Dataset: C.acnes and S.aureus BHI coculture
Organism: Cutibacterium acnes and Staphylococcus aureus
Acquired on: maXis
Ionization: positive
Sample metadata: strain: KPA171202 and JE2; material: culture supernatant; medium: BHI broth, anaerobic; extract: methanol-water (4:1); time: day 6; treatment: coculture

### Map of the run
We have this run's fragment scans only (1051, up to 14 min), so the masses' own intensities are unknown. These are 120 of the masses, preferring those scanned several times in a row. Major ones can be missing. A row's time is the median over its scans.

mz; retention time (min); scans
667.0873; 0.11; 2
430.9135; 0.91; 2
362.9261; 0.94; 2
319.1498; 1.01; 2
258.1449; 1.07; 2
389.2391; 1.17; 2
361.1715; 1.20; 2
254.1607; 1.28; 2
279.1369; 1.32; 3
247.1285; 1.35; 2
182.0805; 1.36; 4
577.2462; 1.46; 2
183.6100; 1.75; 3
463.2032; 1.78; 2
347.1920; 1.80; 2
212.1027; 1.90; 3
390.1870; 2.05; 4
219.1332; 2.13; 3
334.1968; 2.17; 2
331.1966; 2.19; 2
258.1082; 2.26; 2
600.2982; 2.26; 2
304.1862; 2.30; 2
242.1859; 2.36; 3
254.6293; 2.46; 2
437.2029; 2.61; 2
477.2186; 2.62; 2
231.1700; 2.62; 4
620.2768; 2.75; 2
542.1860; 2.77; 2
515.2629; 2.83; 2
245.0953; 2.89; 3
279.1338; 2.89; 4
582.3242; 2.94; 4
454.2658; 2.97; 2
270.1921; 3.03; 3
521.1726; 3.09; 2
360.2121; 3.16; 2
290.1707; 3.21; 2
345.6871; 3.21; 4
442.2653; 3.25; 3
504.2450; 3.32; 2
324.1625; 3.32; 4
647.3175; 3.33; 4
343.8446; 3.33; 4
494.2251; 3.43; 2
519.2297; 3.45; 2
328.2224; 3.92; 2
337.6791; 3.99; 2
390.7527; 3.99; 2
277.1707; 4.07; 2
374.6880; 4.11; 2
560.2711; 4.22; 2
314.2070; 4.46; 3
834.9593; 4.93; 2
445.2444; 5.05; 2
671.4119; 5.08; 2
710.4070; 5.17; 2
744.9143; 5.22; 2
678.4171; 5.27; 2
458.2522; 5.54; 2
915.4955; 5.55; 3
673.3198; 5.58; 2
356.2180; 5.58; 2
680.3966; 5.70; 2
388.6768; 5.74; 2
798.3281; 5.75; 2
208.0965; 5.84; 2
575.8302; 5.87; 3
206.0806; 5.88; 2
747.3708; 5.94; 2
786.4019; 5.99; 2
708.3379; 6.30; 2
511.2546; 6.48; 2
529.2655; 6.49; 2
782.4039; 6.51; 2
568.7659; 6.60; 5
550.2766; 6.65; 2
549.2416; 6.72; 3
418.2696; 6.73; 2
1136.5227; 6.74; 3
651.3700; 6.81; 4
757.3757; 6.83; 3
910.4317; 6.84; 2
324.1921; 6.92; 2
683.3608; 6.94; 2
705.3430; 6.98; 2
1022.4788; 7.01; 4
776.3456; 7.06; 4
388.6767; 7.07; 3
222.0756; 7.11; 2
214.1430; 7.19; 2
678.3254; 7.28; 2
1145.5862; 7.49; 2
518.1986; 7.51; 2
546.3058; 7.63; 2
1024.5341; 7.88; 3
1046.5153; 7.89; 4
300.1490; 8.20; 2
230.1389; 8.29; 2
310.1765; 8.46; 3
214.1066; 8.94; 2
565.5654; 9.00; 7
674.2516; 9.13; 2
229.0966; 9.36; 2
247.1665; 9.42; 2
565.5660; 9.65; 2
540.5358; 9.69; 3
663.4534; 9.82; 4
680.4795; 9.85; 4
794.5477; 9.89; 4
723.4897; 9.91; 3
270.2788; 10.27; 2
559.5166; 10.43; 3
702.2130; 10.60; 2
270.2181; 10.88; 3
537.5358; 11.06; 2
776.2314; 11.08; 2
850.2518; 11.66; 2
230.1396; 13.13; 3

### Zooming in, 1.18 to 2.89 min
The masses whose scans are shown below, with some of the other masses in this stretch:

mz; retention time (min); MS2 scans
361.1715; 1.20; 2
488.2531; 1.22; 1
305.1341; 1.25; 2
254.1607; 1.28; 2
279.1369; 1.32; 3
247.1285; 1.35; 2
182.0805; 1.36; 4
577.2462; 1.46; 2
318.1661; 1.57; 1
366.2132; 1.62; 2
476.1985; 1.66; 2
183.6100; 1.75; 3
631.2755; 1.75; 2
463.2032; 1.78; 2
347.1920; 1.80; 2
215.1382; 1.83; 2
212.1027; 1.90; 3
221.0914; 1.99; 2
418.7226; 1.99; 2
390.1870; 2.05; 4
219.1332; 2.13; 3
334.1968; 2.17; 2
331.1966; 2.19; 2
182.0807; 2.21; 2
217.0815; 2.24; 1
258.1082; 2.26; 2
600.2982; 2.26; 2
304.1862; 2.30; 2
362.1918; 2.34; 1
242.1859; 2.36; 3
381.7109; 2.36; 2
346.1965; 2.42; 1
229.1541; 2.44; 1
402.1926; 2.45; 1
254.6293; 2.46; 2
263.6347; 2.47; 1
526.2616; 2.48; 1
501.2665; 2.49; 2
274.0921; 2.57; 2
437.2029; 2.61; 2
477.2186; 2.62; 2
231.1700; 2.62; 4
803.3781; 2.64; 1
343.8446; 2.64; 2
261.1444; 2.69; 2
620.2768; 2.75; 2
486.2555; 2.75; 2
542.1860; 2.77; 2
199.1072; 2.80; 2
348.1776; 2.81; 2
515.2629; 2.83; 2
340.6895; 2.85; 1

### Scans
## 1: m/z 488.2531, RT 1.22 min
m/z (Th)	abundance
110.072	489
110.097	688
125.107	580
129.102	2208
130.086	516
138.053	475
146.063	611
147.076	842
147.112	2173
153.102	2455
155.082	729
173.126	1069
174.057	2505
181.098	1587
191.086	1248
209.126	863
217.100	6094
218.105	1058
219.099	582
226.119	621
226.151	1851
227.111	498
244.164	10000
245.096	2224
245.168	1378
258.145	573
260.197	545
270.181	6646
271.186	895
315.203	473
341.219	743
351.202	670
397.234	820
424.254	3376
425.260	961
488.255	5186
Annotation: Fragments with one fitting formula: 147.112 C6H15N2O2+, 147.076 C5H11N2O3+, 130.086 C6H12NO2+, 129.102 C6H13N2O+, 125.107 C7H13N2+. No formula scored well. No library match.

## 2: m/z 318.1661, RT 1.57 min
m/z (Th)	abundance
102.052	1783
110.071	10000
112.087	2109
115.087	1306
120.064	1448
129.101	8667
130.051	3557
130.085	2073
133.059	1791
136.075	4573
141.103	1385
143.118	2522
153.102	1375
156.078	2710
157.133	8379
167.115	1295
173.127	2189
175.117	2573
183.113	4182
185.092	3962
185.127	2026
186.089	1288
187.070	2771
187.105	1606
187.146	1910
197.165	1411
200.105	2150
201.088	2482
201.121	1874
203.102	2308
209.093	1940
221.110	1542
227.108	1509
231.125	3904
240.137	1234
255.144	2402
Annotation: Mass differences fit C8H13NO5 to 115.087. Fragments with one fitting formula: 157.133 C8H17N2O+, 153.102 C8H13N2O+, 143.118 C7H15N2O+, 120.064 C4H10NO3+, 115.087 C5H11N2O+, 112.087 C5H10N3+, 110.071 C5H8N3+. Often a marker: 110.071 (histidine immonium); isomers are possible. No formula scored well. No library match.

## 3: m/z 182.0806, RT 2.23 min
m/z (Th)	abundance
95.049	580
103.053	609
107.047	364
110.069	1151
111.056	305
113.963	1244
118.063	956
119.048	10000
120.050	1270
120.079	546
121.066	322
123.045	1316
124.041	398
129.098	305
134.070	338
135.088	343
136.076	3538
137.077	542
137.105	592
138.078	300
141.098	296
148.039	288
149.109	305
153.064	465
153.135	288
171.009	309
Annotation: The ion is C9H12NO3+. Class: Carboxylic acids and derivatives. A better scan would help confirm this.
Annotated peaks: 120.079 = C8H10N+ loss of CH2O3; 119.048 = C8H7O+ loss of CH5NO2; 103.053 = C8H7+ loss of CH5NO3; 95.049 = C6H7O+ loss of C3H5NO2

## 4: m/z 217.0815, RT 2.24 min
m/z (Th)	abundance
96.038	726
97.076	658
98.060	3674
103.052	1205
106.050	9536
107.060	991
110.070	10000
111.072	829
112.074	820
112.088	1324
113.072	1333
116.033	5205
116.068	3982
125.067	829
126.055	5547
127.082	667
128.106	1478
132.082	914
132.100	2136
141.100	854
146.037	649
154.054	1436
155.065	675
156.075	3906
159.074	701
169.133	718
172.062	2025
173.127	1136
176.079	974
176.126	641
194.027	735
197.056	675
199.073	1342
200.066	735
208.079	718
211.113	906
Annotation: The ion is C8H13N2O5+. A better scan would help confirm this.

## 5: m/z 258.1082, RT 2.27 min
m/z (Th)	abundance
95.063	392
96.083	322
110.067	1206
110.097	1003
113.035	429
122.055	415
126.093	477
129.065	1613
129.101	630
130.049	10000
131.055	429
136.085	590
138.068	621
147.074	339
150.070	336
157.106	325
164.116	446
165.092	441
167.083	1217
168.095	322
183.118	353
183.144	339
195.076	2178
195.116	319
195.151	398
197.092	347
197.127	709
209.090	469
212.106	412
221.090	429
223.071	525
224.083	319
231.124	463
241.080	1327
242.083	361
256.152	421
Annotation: Likely formula C10H15N3O5 ([M+H]+, ion C10H16N3O5+). Class: Carboxylic acids and derivatives.
Annotated peaks: 241.080 = C10H13N2O5+ loss of NH3; 195.076 = C9H11N2O3+ loss of CH5NO2; 136.085 = C7H10N3+; 130.049 = C5H8NO3+; 129.101 = C6H13N2O+; 129.065 = C5H9N2O2+; 113.035 = C4H5N2O2+; 110.097 = C7H12N+

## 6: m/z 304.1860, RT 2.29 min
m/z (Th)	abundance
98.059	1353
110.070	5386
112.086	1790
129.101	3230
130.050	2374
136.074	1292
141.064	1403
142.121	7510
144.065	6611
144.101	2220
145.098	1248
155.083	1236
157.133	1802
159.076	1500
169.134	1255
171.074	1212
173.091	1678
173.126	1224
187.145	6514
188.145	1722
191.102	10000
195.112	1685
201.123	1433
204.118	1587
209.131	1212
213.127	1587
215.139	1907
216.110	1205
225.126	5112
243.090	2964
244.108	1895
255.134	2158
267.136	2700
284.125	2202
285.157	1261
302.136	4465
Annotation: Ion formula probably C13H26N3O5+.

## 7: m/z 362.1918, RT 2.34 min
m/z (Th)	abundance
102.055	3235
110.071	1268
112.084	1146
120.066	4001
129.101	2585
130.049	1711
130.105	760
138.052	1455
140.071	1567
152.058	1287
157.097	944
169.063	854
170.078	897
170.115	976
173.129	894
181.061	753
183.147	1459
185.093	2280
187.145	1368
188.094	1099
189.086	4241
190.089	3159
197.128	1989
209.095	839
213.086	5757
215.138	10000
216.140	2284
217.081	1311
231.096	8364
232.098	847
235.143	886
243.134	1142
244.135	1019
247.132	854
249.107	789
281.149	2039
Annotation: Tentatively Glu-Leu-Thr, CC(C)CC(NC(=O)C(N)CCC(=O)O)C(=O)NC(C(=O)O)C(C)O or a related isomer (C15H27N3O7, [M+H]+).
Annotated peaks: 281.149 = C14H21N2O4+; 249.107 = C9H17N2O6+; 235.143 = C13H19N2O2+; 231.096 = C9H15N2O5+; 217.081 = C8H13N2O5+; 215.138 = C10H19N2O3+; 213.086 = C9H13N2O4+; 197.128 = C10H17N2O2+; 189.086 = C7H13N2O4+; 188.094 = C11H12N2O+•; 185.093 = C11H11N3+•; 157.097 = C7H13N2O2+; 130.049 = C5H8NO3+; 129.101 = C6H13N2O+; 120.066 = C4H10NO3+; 110.071 = C5H8N3+; 102.055 = C4H8NO2+

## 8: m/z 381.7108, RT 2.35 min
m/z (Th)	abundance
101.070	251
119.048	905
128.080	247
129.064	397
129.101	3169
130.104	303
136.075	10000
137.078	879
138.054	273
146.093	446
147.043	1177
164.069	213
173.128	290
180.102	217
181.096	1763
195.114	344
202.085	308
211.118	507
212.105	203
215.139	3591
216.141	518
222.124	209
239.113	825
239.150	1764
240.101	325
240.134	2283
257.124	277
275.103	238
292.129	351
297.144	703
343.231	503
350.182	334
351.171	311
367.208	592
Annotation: Fragments with one fitting formula: 136.075 C8H10NO+, 129.101 C6H13N2O+. Often a marker: 136.075 (tyrosine immonium); isomers are possible. No formula scored well. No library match.

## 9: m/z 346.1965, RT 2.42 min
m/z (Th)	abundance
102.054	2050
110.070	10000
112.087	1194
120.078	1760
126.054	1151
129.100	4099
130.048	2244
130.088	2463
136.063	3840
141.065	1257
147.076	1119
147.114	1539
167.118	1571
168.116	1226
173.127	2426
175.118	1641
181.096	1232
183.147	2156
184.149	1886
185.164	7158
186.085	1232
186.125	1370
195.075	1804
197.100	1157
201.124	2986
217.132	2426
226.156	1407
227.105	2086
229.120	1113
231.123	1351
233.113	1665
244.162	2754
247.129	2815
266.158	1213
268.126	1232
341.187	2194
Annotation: Fragments with one fitting formula: 147.076 C5H11N2O3+, 141.065 C6H9N2O2+, 126.054 C6H8NO2+, 110.070 C5H8N3+, 102.054 C4H8NO2+. Often a marker: 110.070 (histidine immonium); isomers are possible. No formula scored well. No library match.

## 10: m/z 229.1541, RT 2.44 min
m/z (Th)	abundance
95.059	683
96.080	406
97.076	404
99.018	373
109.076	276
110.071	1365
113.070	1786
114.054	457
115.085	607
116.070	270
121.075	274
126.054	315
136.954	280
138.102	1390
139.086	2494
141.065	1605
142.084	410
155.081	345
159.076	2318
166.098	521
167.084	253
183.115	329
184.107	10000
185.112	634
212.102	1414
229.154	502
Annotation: The ion is C11H21N2O3+. May be an in-source fragment. Much of the strong signal is not assigned to this ion.

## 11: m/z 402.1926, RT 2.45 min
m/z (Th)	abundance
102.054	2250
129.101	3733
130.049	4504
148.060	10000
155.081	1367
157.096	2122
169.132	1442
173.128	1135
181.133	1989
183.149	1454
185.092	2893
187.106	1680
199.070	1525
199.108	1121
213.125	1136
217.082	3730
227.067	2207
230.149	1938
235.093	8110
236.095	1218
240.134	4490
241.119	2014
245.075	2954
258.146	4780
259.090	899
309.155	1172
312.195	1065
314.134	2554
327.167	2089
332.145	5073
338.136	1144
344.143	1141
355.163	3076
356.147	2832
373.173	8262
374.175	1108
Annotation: Fragments with one fitting formula: 157.096 C7H13N2O2+, 148.060 C5H10NO4+, 130.049 C5H8NO3+, 102.054 C4H8NO2+. No formula scored well. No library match.

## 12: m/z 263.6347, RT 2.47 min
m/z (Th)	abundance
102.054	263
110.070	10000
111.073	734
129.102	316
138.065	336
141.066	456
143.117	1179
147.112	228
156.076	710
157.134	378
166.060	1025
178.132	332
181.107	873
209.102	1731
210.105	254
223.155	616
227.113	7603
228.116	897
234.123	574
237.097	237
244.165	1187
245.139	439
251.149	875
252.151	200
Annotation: No formula scored well. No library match.

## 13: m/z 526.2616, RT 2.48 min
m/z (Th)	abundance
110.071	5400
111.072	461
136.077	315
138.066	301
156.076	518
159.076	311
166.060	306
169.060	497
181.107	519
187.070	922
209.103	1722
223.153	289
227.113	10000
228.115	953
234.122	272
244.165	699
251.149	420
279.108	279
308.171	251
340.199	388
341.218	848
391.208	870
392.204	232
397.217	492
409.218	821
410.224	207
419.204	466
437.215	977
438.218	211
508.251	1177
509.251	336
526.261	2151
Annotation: Tentatively CC(C)CC(NC(=O)CNC(=O)C(N)CCC(=O)O)C(=O)NC(Cc1cnc[nH]1)C(=O)NC(C)C(=O)O or a related isomer (C22H35N7O8, [M+H]+). Class: Polypeptides.
Annotated peaks: 526.261 = precursor; 508.251 = C22H34N7O7+ loss of H2O; 409.218 = C18H29N6O5+; 397.217 = C17H29N6O5+; 391.208 = C18H27N6O4+; 341.218 = C16H29N4O4+; 251.149 = C12H19N4O2+; 244.165 = C11H22N3O3+; 227.113 = C9H15N4O3+; 209.103 = C9H13N4O2+; 187.070 = C7H11N2O4+; 181.107 = C8H13N4O+; 169.060 = C7H9N2O3+; 156.076 = C6H10N3O2+; 110.071 = C5H8N3+
Possible structures for C22H35N7O8 [M+H]+ (probability): CC(C)CC(NC(=O)CNC(=O)C(N)CCC(=O)O)C(=O)NC(Cc1cnc[nH]1)C(=O)NC(C)C(=O)O, p=0.24; CCC(C)C(NC(=O)CNC(=O)C(N)CCC(=O)O)C(=O)NC(Cc1cnc[nH]1)C(=O)NC(C)C(=O)O (in silico), p=0.03; not listed, p=0.73

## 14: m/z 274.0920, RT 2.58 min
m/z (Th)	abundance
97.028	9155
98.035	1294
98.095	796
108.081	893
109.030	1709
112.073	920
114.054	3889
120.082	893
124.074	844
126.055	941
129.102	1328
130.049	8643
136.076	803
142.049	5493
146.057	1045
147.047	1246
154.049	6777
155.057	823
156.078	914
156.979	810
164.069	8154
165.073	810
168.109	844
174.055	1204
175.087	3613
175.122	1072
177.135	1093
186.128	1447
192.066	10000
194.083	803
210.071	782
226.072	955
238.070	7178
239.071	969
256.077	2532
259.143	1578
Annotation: Ion formula probably C11H16NO7+.
Annotated peaks: 238.070 = C11H12NO5+ loss of 2 H2O; 192.066 = C10H10NO3+; 174.055 = C10H8NO2+; 164.069 = C9H10NO2+; 154.049 = C7H8NO3+; 142.049 = C6H8NO3+; 136.076 = C8H10NO+; 130.049 = C5H8NO3+; 126.055 = C6H8NO2+; 124.074 = C7H10NO+; 114.054 = C5H8NO2+; 108.081 = C7H10N+; 98.095 = C6H12N+; 97.028 = C5H5O2+

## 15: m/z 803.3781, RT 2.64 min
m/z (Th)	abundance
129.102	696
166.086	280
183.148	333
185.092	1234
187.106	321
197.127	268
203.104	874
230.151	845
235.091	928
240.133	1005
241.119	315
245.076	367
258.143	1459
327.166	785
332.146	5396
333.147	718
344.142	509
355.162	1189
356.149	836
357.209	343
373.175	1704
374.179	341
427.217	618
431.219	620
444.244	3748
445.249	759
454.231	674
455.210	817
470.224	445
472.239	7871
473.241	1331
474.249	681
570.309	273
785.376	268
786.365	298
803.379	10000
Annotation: Ion formula probably C33H55N8O15+.
Annotated peaks: 803.379 = precursor; 454.231 = C25H32N3O5+; 357.209 = C15H33O9+; 332.146 = C14H18N7O3+; 258.143 = C11H20N3O4+; 245.076 = C9H13N2O6+; 240.133 = C11H18N3O3+; 235.091 = C8H15N2O6+; 203.104 = C9H11N6+; 187.106 = C8H15N2O3+; 185.092 = C8H13N2O3+; 183.148 = C10H19N2O+; 129.102 = C6H13N2O+
Possible structures for C33H54N8O15 [M+H]+ (probability): CC(C)C(NC(=O)C(CC(=O)O)NC(=O)C(CCC(=O)O)NC(=O)C(N)CCCCN)C(=O)N1CCCC1C(=O)NC(CO)C(=O)NC(CCC(=O)O)C(=O)O (in silico), p=0.12; not listed, p=0.88

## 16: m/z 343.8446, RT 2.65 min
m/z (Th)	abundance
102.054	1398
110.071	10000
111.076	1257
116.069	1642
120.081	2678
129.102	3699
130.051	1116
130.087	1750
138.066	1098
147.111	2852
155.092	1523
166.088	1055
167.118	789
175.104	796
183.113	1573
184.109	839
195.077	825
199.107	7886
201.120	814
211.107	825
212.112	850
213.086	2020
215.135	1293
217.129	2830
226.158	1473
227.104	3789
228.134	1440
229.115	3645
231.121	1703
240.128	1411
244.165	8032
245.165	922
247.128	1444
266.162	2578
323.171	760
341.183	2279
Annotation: Fragments with one fitting formula: 129.102 C6H13N2O+, 120.081 C8H10N+, 110.071 C5H8N3+, 102.054 C4H8NO2+. Often a marker: 120.081 (phenylalanine immonium), 110.071 (histidine immonium); isomers are possible. No formula scored well. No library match.

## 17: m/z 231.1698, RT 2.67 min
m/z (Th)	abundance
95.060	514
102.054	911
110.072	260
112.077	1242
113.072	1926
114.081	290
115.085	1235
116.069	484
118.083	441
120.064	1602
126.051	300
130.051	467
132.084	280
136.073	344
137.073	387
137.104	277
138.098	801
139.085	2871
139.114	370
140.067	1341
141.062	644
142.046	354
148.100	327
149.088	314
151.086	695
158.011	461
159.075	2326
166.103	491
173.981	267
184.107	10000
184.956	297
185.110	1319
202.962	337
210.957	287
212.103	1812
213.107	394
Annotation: Fragments with one fitting formula: 159.075 C6H11N2O3+, 120.064 C4H10NO3+, 102.054 C4H8NO2+. No formula scored well. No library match.

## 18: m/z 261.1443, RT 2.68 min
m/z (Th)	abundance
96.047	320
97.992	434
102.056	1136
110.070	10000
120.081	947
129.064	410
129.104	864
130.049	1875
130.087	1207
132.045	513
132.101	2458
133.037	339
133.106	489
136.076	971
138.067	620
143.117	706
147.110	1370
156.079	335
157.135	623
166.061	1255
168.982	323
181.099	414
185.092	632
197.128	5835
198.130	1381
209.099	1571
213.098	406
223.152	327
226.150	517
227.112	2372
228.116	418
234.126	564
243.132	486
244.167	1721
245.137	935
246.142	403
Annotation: Ion formula probably C11H21N2O5+. May be an in-source fragment. Much of the strong signal is not assigned to this ion.

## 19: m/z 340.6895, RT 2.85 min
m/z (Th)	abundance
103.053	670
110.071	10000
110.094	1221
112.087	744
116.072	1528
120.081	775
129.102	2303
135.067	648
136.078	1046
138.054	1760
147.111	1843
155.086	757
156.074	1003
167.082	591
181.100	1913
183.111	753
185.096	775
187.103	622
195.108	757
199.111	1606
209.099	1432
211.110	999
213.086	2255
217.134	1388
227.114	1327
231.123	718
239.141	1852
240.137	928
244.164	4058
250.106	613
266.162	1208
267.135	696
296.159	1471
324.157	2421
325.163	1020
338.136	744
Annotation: Fragments with one fitting formula: 138.054 C7H8NO2+, 129.102 C6H13N2O+, 112.087 C5H10N3+, 110.071 C5H8N3+, 103.053 C8H7+. Often a marker: 110.071 (histidine immonium); isomers are possible. No formula scored well. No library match.

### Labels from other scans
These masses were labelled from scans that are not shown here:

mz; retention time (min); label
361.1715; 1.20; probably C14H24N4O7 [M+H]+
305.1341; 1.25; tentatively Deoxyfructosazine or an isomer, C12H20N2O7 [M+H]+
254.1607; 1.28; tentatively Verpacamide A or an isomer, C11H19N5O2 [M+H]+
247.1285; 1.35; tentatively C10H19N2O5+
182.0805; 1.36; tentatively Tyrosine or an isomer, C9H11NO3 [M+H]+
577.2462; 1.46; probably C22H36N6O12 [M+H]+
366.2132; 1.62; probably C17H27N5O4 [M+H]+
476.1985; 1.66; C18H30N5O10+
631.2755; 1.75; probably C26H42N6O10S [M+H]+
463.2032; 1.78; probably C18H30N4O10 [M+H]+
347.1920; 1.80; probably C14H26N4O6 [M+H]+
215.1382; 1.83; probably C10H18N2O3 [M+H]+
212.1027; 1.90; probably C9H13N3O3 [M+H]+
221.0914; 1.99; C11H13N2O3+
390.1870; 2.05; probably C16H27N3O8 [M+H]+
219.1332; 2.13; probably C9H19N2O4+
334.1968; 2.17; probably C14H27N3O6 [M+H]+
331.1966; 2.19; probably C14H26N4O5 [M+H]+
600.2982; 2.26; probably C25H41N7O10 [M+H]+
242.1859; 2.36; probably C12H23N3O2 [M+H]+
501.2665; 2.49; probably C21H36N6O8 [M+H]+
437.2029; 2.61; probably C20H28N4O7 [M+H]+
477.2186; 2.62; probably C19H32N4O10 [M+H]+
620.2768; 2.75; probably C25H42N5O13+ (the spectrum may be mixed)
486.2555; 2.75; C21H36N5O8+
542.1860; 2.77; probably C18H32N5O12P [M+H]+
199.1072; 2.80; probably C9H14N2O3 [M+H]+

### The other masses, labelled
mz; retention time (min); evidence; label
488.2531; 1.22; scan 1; unknown
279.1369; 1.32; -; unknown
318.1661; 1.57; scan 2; unknown
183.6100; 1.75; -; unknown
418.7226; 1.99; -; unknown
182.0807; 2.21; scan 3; probably C9H12NO3+
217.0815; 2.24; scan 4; probably C8H13N2O5+
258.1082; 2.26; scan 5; probably C10H15N3O5 [M+H]+
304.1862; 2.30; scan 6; tentatively C13H26N3O5+
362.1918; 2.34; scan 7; tentatively Glu-Leu-Thr or an isomer, C15H27N3O7 [M+H]+
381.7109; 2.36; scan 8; unknown
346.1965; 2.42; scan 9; unknown
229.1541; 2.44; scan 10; probably C11H21N2O3+ (the spectrum may be mixed)
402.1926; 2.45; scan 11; unknown
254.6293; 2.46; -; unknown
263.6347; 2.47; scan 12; unknown
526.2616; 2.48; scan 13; tentatively CC(C)CC(NC(=O)CNC(=O)C(N)CCC(=O)O)C(=O)NC(Cc1cnc[nH]1)C(=O)NC(C)C(=O)O or an isomer, C22H35N7O8 [M+H]+
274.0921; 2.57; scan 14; tentatively C11H16NO7+
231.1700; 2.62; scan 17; unknown
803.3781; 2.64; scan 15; tentatively C33H55N8O15+
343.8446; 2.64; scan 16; unknown
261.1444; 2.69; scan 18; tentatively C11H21N2O5+ (the spectrum may be mixed)
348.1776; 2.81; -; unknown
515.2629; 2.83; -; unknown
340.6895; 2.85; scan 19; unknown